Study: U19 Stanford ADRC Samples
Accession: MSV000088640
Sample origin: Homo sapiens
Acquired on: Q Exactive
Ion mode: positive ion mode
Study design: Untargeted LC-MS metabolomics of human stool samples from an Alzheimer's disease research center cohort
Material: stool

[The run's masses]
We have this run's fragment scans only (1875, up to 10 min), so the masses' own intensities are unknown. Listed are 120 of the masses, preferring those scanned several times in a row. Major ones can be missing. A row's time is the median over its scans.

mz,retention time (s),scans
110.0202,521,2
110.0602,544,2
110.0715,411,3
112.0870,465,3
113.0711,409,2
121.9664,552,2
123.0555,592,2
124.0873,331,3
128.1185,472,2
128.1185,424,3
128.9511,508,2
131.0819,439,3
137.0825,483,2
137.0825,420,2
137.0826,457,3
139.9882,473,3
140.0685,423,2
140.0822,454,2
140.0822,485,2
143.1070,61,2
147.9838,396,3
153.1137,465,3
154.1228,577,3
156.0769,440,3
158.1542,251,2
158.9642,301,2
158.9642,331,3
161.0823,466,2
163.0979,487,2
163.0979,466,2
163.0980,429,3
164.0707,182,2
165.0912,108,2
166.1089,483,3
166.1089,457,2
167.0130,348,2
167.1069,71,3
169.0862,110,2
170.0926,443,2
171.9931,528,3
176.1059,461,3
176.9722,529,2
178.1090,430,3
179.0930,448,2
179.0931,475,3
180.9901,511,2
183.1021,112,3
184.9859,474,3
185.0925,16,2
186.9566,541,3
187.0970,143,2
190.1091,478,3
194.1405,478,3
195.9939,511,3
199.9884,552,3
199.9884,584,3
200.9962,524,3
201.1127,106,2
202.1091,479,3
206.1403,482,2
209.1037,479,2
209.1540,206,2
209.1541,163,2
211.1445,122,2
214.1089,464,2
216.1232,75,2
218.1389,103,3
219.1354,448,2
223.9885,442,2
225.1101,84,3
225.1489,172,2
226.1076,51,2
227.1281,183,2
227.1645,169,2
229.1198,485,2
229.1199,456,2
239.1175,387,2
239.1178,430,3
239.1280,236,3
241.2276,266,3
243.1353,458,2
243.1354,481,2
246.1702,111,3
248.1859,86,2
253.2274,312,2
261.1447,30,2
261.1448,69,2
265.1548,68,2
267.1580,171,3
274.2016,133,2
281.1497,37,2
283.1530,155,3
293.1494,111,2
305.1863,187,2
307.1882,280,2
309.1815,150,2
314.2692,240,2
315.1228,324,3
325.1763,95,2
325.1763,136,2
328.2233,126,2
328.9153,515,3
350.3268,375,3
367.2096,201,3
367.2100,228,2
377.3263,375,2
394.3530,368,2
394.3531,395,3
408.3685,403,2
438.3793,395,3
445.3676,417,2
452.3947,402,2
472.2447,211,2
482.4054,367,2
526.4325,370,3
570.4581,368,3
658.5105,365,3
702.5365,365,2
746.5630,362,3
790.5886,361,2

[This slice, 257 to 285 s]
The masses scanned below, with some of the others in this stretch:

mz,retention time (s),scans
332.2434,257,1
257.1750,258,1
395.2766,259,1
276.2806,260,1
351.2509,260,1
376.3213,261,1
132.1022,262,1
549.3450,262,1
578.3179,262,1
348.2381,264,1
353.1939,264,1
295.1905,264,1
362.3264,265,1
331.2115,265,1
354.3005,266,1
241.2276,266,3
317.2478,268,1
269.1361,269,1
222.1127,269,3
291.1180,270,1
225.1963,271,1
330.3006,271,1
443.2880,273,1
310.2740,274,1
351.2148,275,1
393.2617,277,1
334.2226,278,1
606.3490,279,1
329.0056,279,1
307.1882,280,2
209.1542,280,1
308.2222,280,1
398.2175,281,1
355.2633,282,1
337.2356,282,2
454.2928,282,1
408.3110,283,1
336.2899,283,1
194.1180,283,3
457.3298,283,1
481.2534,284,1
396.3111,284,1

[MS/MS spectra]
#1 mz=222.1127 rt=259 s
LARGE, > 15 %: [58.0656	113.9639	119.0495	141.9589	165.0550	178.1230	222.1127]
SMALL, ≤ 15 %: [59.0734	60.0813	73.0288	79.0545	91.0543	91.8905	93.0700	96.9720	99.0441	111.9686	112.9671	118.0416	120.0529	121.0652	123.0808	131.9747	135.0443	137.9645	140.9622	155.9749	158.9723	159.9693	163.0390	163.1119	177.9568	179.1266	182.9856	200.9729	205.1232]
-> Ion formula C12H16NO3+; adduct and structure open. Confidence 1.00.
Peak formulas, by exact mass:
  m/z 58.0656 C3H8N+
  m/z 60.0813 C3H10N+
  m/z 73.0288 C3H5O2+
  m/z 79.0545 C6H7+
  m/z 91.0543 C7H7+
  m/z 93.0700 C7H9+
  m/z 99.0441 C5H7O2+
  m/z 119.0495 C8H7O+
  m/z 121.0652 C8H9O+
  m/z 123.0808 C8H11O+
  m/z 135.0443 C8H7O2+
  m/z 163.0390 C9H7O3+
  m/z 163.1119 C11H15O+
  m/z 165.0550 C9H9O3+
  m/z 178.1230 C11H16NO+
  m/z 222.1127 C12H16NO3+ (precursor)

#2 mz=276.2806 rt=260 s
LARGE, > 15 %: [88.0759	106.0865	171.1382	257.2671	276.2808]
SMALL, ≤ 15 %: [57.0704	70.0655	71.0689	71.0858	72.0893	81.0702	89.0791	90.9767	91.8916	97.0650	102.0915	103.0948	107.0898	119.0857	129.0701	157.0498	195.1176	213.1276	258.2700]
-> Small ions: 71.0858 C5H11+, 70.0655 C4H8N+, 57.0704 C4H9+. Often a marker: 70.0655 (proline immonium); isomers are possible. No confident formula. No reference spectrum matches.

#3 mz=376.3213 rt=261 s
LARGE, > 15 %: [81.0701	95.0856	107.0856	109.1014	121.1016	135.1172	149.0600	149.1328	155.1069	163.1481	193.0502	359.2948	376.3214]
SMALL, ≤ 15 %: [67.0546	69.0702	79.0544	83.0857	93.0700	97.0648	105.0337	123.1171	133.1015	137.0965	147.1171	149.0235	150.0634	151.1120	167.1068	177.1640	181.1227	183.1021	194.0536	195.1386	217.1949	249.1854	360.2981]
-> Ion formula probably C24H42NO2+. Confidence 0.75.
Peak formulas, by exact mass:
  m/z 67.0546 C5H7+
  m/z 69.0702 C5H9+
  m/z 79.0544 C6H7+
  m/z 81.0701 C6H9+
  m/z 83.0857 C6H11+
  m/z 93.0700 C7H9+
  m/z 95.0856 C7H11+
  m/z 97.0648 C6H9O+
  m/z 105.0337 C7H5O+
  m/z 107.0856 C8H11+
  m/z 109.1014 C8H13+
  m/z 121.1016 C9H13+
  m/z 123.1171 C9H15+
  m/z 133.1015 C10H13+
  m/z 135.1172 C10H15+
  m/z 137.0965 C9H13O+
  m/z 147.1171 C11H15+
  m/z 149.0600 C9H9O2+
  m/z 149.1328 C11H17+
  m/z 151.1120 C10H15O+
  m/z 155.1069 C9H15O2+
  m/z 163.1481 C12H19+
  m/z 167.1068 C10H15O2+
  m/z 177.1640 C13H21+
  m/z 181.1227 C11H17O2+
  m/z 195.1386 C12H19O2+
  m/z 217.1949 C16H25+
  m/z 249.1854 C16H25O2+
  m/z 359.2948 C24H39O2+
  m/z 376.3214 C24H42NO2+ (precursor)

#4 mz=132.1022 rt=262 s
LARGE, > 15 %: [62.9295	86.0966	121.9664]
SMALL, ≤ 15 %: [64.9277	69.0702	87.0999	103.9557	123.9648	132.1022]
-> C6H14NO2+; most likely C6H13NO2 as [M+H]+. No structure assigned. Confidence 1.00.
Peak formulas, by exact mass:
  m/z 69.0702 C5H9+
  m/z 86.0966 C5H12N+
  m/z 132.1022 C6H14NO2+ (precursor)
Chance of each structure for C6H13NO2 [M+H]+:
  Leucine, CC(C)CC(N)C(=O)O: 0.34
  Isoleucine, CCC(C)C(N)C(=O)O: 0.13
  something else: 0.53

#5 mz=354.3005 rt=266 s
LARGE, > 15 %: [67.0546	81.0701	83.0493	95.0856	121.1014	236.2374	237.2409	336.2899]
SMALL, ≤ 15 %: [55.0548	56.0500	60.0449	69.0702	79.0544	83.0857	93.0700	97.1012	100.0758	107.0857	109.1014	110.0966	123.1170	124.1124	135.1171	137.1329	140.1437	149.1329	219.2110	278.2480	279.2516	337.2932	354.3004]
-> C21H40NO3+; most likely C21H39NO3 as [M+H]+. No structure assigned. Confidence 0.90.
Peak formulas, by exact mass:
  m/z 56.0500 C3H6N+
  m/z 60.0449 C2H6NO+
  m/z 67.0546 C5H7+
  m/z 69.0702 C5H9+
  m/z 79.0544 C6H7+
  m/z 81.0701 C6H9+
  m/z 83.0493 C5H7O+
  m/z 93.0700 C7H9+
  m/z 95.0856 C7H11+
  m/z 100.0758 C5H10NO+
  m/z 107.0857 C8H11+
  m/z 109.1014 C8H13+
  m/z 121.1014 C9H13+
  m/z 123.1170 C9H15+
  m/z 135.1171 C10H15+
  m/z 137.1329 C10H17+
  m/z 140.1437 C9H18N+
  m/z 149.1329 C11H17+
  m/z 236.2374 C16H30N+
  m/z 278.2480 C18H32NO+
  m/z 336.2899 C21H38NO2+
  m/z 354.3004 C21H40NO3+ (precursor)

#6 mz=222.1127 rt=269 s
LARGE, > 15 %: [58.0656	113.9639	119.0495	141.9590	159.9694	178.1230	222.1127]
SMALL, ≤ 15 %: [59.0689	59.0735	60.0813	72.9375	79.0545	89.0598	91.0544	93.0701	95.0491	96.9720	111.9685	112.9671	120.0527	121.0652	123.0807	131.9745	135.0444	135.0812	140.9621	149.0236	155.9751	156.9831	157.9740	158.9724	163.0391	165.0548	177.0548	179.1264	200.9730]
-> Ion formula C12H16NO3+; adduct and structure open. Confidence 1.00.
Peak formulas, by exact mass:
  m/z 58.0656 C3H8N+
  m/z 60.0813 C3H10N+
  m/z 79.0545 C6H7+
  m/z 91.0544 C7H7+
  m/z 93.0701 C7H9+
  m/z 119.0495 C8H7O+
  m/z 121.0652 C8H9O+
  m/z 123.0807 C8H11O+
  m/z 135.0444 C8H7O2+
  m/z 149.0236 C8H5O3+
  m/z 163.0391 C9H7O3+
  m/z 165.0548 C9H9O3+
  m/z 177.0548 C10H9O3+
  m/z 178.1230 C11H16NO+
  m/z 222.1127 C12H16NO3+ (precursor)

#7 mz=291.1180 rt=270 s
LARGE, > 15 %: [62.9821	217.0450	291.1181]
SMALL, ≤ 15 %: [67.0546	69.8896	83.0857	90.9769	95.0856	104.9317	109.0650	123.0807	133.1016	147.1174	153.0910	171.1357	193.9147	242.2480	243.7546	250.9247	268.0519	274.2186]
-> Small ions: 147.1174 C11H15+, 133.1016 C10H13+, 123.0807 C8H11O+, 109.0650 C7H9O+, 95.0856 C7H11+, 83.0857 C6H11+, 67.0546 C5H7+. No confident formula. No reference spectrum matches.

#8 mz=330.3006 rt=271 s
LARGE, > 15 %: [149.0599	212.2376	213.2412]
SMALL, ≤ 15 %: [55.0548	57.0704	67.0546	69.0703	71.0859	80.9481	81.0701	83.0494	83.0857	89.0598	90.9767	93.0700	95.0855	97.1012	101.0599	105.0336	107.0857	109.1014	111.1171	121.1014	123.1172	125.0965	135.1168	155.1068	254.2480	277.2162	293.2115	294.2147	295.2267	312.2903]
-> C19H40NO3+; most likely C19H39NO3 as [M+H]+. No structure assigned. Confidence 0.76.
Peak formulas, by exact mass:
  m/z 69.0703 C5H9+
  m/z 81.0701 C6H9+
  m/z 83.0494 C5H7O+
  m/z 83.0857 C6H11+
  m/z 95.0855 C7H11+
  m/z 97.1012 C7H13+
  m/z 212.2376 C14H30N+
  m/z 254.2480 C16H32NO+
  m/z 312.2903 C19H38NO2+

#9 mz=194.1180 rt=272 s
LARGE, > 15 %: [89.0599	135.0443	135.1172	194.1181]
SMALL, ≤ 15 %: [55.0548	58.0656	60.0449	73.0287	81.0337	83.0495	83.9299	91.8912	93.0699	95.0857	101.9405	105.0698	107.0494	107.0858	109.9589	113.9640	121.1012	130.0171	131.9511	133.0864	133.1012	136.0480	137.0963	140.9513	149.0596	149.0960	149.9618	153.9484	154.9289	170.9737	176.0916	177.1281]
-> Ion formula C11H16NO2+; adduct and structure open. Confidence 0.99.
Peak formulas, by exact mass:
  m/z 58.0656 C3H8N+
  m/z 60.0449 C2H6NO+
  m/z 73.0287 C3H5O2+
  m/z 81.0337 C5H5O+
  m/z 83.0495 C5H7O+
  m/z 93.0699 C7H9+
  m/z 95.0857 C7H11+
  m/z 105.0698 C8H9+
  m/z 107.0494 C7H7O+
  m/z 107.0858 C8H11+
  m/z 121.1012 C9H13+
  m/z 133.1012 C10H13+
  m/z 135.0443 C8H7O2+
  m/z 135.1172 C10H15+
  m/z 137.0963 C9H13O+
  m/z 149.0596 C9H9O2+
  m/z 194.1181 C11H16NO2+ (precursor)
Chance of each structure:
  (3-carboxyphenyl)methyl-trimethylazanium, C[N+](C)(C)Cc1cccc(C(=O)O)c1 as [M]+: 0.22
  (4-carboxyphenyl)methyl-trimethylazanium, C[N+](C)(C)Cc1ccc(C(=O)O)cc1 as [M]+: 0.17
  1,3-Benzodioxolylbutanamine, CCC(N)Cc1ccc2c(c1)OCO2 as [M+H]+: 0.11
  C[N+](C)(C)CC(=O)c1ccc(O)cc1 as [M]+ (in silico): 0.03
  something else: 0.47

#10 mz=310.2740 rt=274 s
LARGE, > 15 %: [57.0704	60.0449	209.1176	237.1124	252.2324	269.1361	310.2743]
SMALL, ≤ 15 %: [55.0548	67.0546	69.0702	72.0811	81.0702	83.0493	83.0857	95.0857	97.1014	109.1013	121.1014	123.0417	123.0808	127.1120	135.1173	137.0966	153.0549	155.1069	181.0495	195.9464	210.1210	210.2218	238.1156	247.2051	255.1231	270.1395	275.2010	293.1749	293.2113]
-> Ion formula probably C19H36NO2+. Some main peaks are unassigned, so the spectrum may be mixed.

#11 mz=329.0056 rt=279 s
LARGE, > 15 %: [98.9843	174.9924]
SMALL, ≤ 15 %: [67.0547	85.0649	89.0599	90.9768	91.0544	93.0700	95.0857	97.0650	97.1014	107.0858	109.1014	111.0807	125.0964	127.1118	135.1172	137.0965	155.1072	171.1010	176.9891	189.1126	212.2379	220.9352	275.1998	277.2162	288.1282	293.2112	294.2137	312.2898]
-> Small ions: 125.0964 C8H13O+, 109.1014 C8H13+, 93.0700 C7H9+. No confident formula. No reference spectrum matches.

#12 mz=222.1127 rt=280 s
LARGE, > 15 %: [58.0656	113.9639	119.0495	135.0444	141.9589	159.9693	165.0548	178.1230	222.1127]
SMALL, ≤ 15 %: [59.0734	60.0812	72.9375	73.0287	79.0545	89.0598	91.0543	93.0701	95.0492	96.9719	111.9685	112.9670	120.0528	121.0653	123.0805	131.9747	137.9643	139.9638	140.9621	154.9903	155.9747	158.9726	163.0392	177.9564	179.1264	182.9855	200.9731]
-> Ion formula C12H16NO3+; adduct and structure open. Confidence 1.00.
Peak formulas, by exact mass:
  m/z 58.0656 C3H8N+
  m/z 60.0812 C3H10N+
  m/z 73.0287 C3H5O2+
  m/z 79.0545 C6H7+
  m/z 91.0543 C7H7+
  m/z 93.0701 C7H9+
  m/z 95.0492 C6H7O+
  m/z 119.0495 C8H7O+
  m/z 121.0653 C8H9O+
  m/z 123.0805 C8H11O+
  m/z 135.0444 C8H7O2+
  m/z 163.0392 C9H7O3+
  m/z 165.0548 C9H9O3+
  m/z 178.1230 C11H16NO+
  m/z 222.1127 C12H16NO3+ (precursor)

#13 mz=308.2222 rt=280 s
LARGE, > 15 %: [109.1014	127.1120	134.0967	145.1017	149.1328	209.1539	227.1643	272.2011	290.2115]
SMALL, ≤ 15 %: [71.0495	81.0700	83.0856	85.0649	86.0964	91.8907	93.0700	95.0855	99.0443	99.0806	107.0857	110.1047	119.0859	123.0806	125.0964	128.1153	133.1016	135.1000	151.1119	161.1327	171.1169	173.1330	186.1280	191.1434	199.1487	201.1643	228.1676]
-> Ion formula C18H30NO3+; adduct and structure open. Confidence 0.99.
Peak formulas, by exact mass:
  m/z 71.0495 C4H7O+
  m/z 81.0700 C6H9+
  m/z 83.0856 C6H11+
  m/z 85.0649 C5H9O+
  m/z 86.0964 C5H12N+
  m/z 93.0700 C7H9+
  m/z 95.0855 C7H11+
  m/z 99.0443 C5H7O2+
  m/z 99.0806 C6H11O+
  m/z 107.0857 C8H11+
  m/z 109.1014 C8H13+
  m/z 119.0859 C9H11+
  m/z 123.0806 C8H11O+
  m/z 125.0964 C8H13O+
  m/z 127.1120 C8H15O+
  m/z 133.1016 C10H13+
  m/z 134.0967 C9H12N+
  m/z 145.1017 C11H13+
  m/z 149.1328 C11H17+
  m/z 151.1119 C10H15O+
  m/z 161.1327 C12H17+
  m/z 173.1330 C13H17+
  m/z 191.1434 C13H19O+
  m/z 199.1487 C15H19+
  m/z 201.1643 C15H21+
  m/z 209.1539 C13H21O2+
  m/z 227.1643 C13H23O3+
  m/z 272.2011 C18H26NO+
  m/z 290.2115 C18H28NO2+

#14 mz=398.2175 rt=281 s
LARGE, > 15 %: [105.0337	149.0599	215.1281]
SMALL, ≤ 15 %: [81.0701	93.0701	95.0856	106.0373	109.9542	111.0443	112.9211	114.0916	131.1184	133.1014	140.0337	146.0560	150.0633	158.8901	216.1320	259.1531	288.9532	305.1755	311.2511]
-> C20H32NO7+; most likely C20H28O7 as [M+NH4]+. No structure assigned. Confidence 0.97.
Peak formulas, by exact mass:
  m/z 81.0701 C6H9+
  m/z 93.0701 C7H9+
  m/z 95.0856 C7H11+
  m/z 105.0337 C7H5O+
  m/z 133.1014 C10H13+
  m/z 149.0599 C9H9O2+
  m/z 215.1281 C11H19O4+
  m/z 305.1755 C18H25O4+
Chance of each structure for C20H28O7 [M+NH4]+:
  O=C(O)CCCCCCCC(=O)OCCOCCOC(=O)c1ccccc1 (in silico): 0.14
  something else: 0.86

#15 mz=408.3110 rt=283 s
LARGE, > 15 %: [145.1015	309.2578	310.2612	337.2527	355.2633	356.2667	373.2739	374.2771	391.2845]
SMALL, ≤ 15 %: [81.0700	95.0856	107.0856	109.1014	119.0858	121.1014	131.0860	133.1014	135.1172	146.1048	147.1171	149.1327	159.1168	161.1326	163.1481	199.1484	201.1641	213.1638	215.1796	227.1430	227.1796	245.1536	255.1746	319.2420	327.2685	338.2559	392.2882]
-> C24H38O4, [M+NH4]+: 12-Ketolithocholic acid or an isomer (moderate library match). CC(CCC(=O)O)C1CCC2C3CCC4CC(O)CCC4(C)C3CC(=O)C12C.
Peak formulas, by exact mass:
  m/z 81.0700 C6H9+
  m/z 95.0856 C7H11+
  m/z 107.0856 C8H11+
  m/z 109.1014 C8H13+
  m/z 119.0858 C9H11+
  m/z 121.1014 C9H13+
  m/z 131.0860 C10H11+
  m/z 133.1014 C10H13+
  m/z 135.1172 C10H15+
  m/z 145.1015 C11H13+
  m/z 147.1171 C11H15+
  m/z 149.1327 C11H17+
  m/z 159.1168 C12H15+
  m/z 161.1326 C12H17+
  m/z 163.1481 C12H19+
  m/z 199.1484 C15H19+
  m/z 201.1641 C15H21+
  m/z 213.1638 C16H21+
  m/z 215.1796 C16H23+
  m/z 309.2578 C23H33+
  m/z 337.2527 C24H33O+
  m/z 355.2633 C24H35O2+
  m/z 373.2739 C24H37O3+
  m/z 391.2845 C24H39O4+

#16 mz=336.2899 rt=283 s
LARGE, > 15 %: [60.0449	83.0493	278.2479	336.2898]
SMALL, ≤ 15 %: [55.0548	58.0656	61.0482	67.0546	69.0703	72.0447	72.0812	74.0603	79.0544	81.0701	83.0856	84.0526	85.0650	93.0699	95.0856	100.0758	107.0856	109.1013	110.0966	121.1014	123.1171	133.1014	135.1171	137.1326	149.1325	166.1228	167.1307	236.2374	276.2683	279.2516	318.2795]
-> Ion formula C21H38NO2+; adduct and structure open. Confidence 0.99.
Peak formulas, by exact mass:
  m/z 58.0656 C3H8N+
  m/z 60.0449 C2H6NO+
  m/z 67.0546 C5H7+
  m/z 69.0703 C5H9+
  m/z 74.0603 C3H8NO+
  m/z 79.0544 C6H7+
  m/z 81.0701 C6H9+
  m/z 83.0493 C5H7O+
  m/z 85.0650 C5H9O+
  m/z 93.0699 C7H9+
  m/z 95.0856 C7H11+
  m/z 100.0758 C5H10NO+
  m/z 107.0856 C8H11+
  m/z 109.1013 C8H13+
  m/z 121.1014 C9H13+
  m/z 123.1171 C9H15+
  m/z 133.1014 C10H13+
  m/z 135.1171 C10H15+
  m/z 166.1228 C10H16NO+
  m/z 236.2374 C16H30N+
  m/z 278.2479 C18H32NO+
  m/z 336.2898 C21H38NO2+ (precursor)

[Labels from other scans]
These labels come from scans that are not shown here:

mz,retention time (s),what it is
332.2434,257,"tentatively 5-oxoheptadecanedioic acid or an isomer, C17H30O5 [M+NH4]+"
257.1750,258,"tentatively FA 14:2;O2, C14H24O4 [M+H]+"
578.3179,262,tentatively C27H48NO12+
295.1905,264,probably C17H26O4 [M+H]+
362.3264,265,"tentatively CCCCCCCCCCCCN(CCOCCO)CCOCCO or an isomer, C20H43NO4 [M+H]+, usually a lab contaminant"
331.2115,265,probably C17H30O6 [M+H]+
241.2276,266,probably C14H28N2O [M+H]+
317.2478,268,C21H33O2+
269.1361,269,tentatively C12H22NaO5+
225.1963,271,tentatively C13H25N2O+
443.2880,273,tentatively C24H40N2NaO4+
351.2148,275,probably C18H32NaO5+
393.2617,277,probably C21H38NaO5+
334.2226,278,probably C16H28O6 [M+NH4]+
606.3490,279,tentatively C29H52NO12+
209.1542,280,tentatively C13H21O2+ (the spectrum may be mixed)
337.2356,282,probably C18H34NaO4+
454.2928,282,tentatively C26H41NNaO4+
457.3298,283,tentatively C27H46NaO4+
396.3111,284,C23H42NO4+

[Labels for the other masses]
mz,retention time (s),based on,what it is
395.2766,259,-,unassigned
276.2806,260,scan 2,unassigned
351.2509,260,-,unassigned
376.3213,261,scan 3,tentatively C24H42NO2+
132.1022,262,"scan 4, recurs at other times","probably C6H13NO2 [M+H]+ (perhaps background, or a peak's tail)"
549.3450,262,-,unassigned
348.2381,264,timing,probably [M+NH4]+ of the molecule that gives 331.2115 (C17H30O6)
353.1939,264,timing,probably [M+Na]+ of the molecule that gives 331.2115 (C17H30O6)
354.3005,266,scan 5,probably C21H39NO3 [M+H]+
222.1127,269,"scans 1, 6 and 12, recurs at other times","C12H16NO3+ (perhaps background, or a peak's tail)"
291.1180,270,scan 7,unassigned
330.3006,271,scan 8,probably C19H39NO3 [M+H]+
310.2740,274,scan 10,tentatively C19H36NO2+ (the spectrum may be mixed)
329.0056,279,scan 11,unassigned
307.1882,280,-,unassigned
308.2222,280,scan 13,C18H30NO3+
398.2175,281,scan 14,probably C20H28O7 [M+NH4]+
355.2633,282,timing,probably [M+H-2H2O]+ of the molecule that gives 408.3110 (tentatively 12-Ketolithocholic acid or an isomer)
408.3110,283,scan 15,"tentatively 12-Ketolithocholic acid or an isomer, C24H38O4 [M+NH4]+"
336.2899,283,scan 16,C21H38NO2+
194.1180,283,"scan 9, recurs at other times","C11H16NO2+ (perhaps background, or a peak's tail)"
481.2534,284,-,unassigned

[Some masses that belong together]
- At 265 s, 3 masses probably come from one molecule, C17H30O6: 331.2115 [M+H]+, 353.1939 [M+Na]+ and 348.2381 [M+NH4]+.
- At 283 s, 2 masses probably come from one molecule, tentatively 12-Ketolithocholic acid or an isomer (C24H38O4): 408.3110 [M+NH4]+ and 355.2633 [M+H-2H2O]+.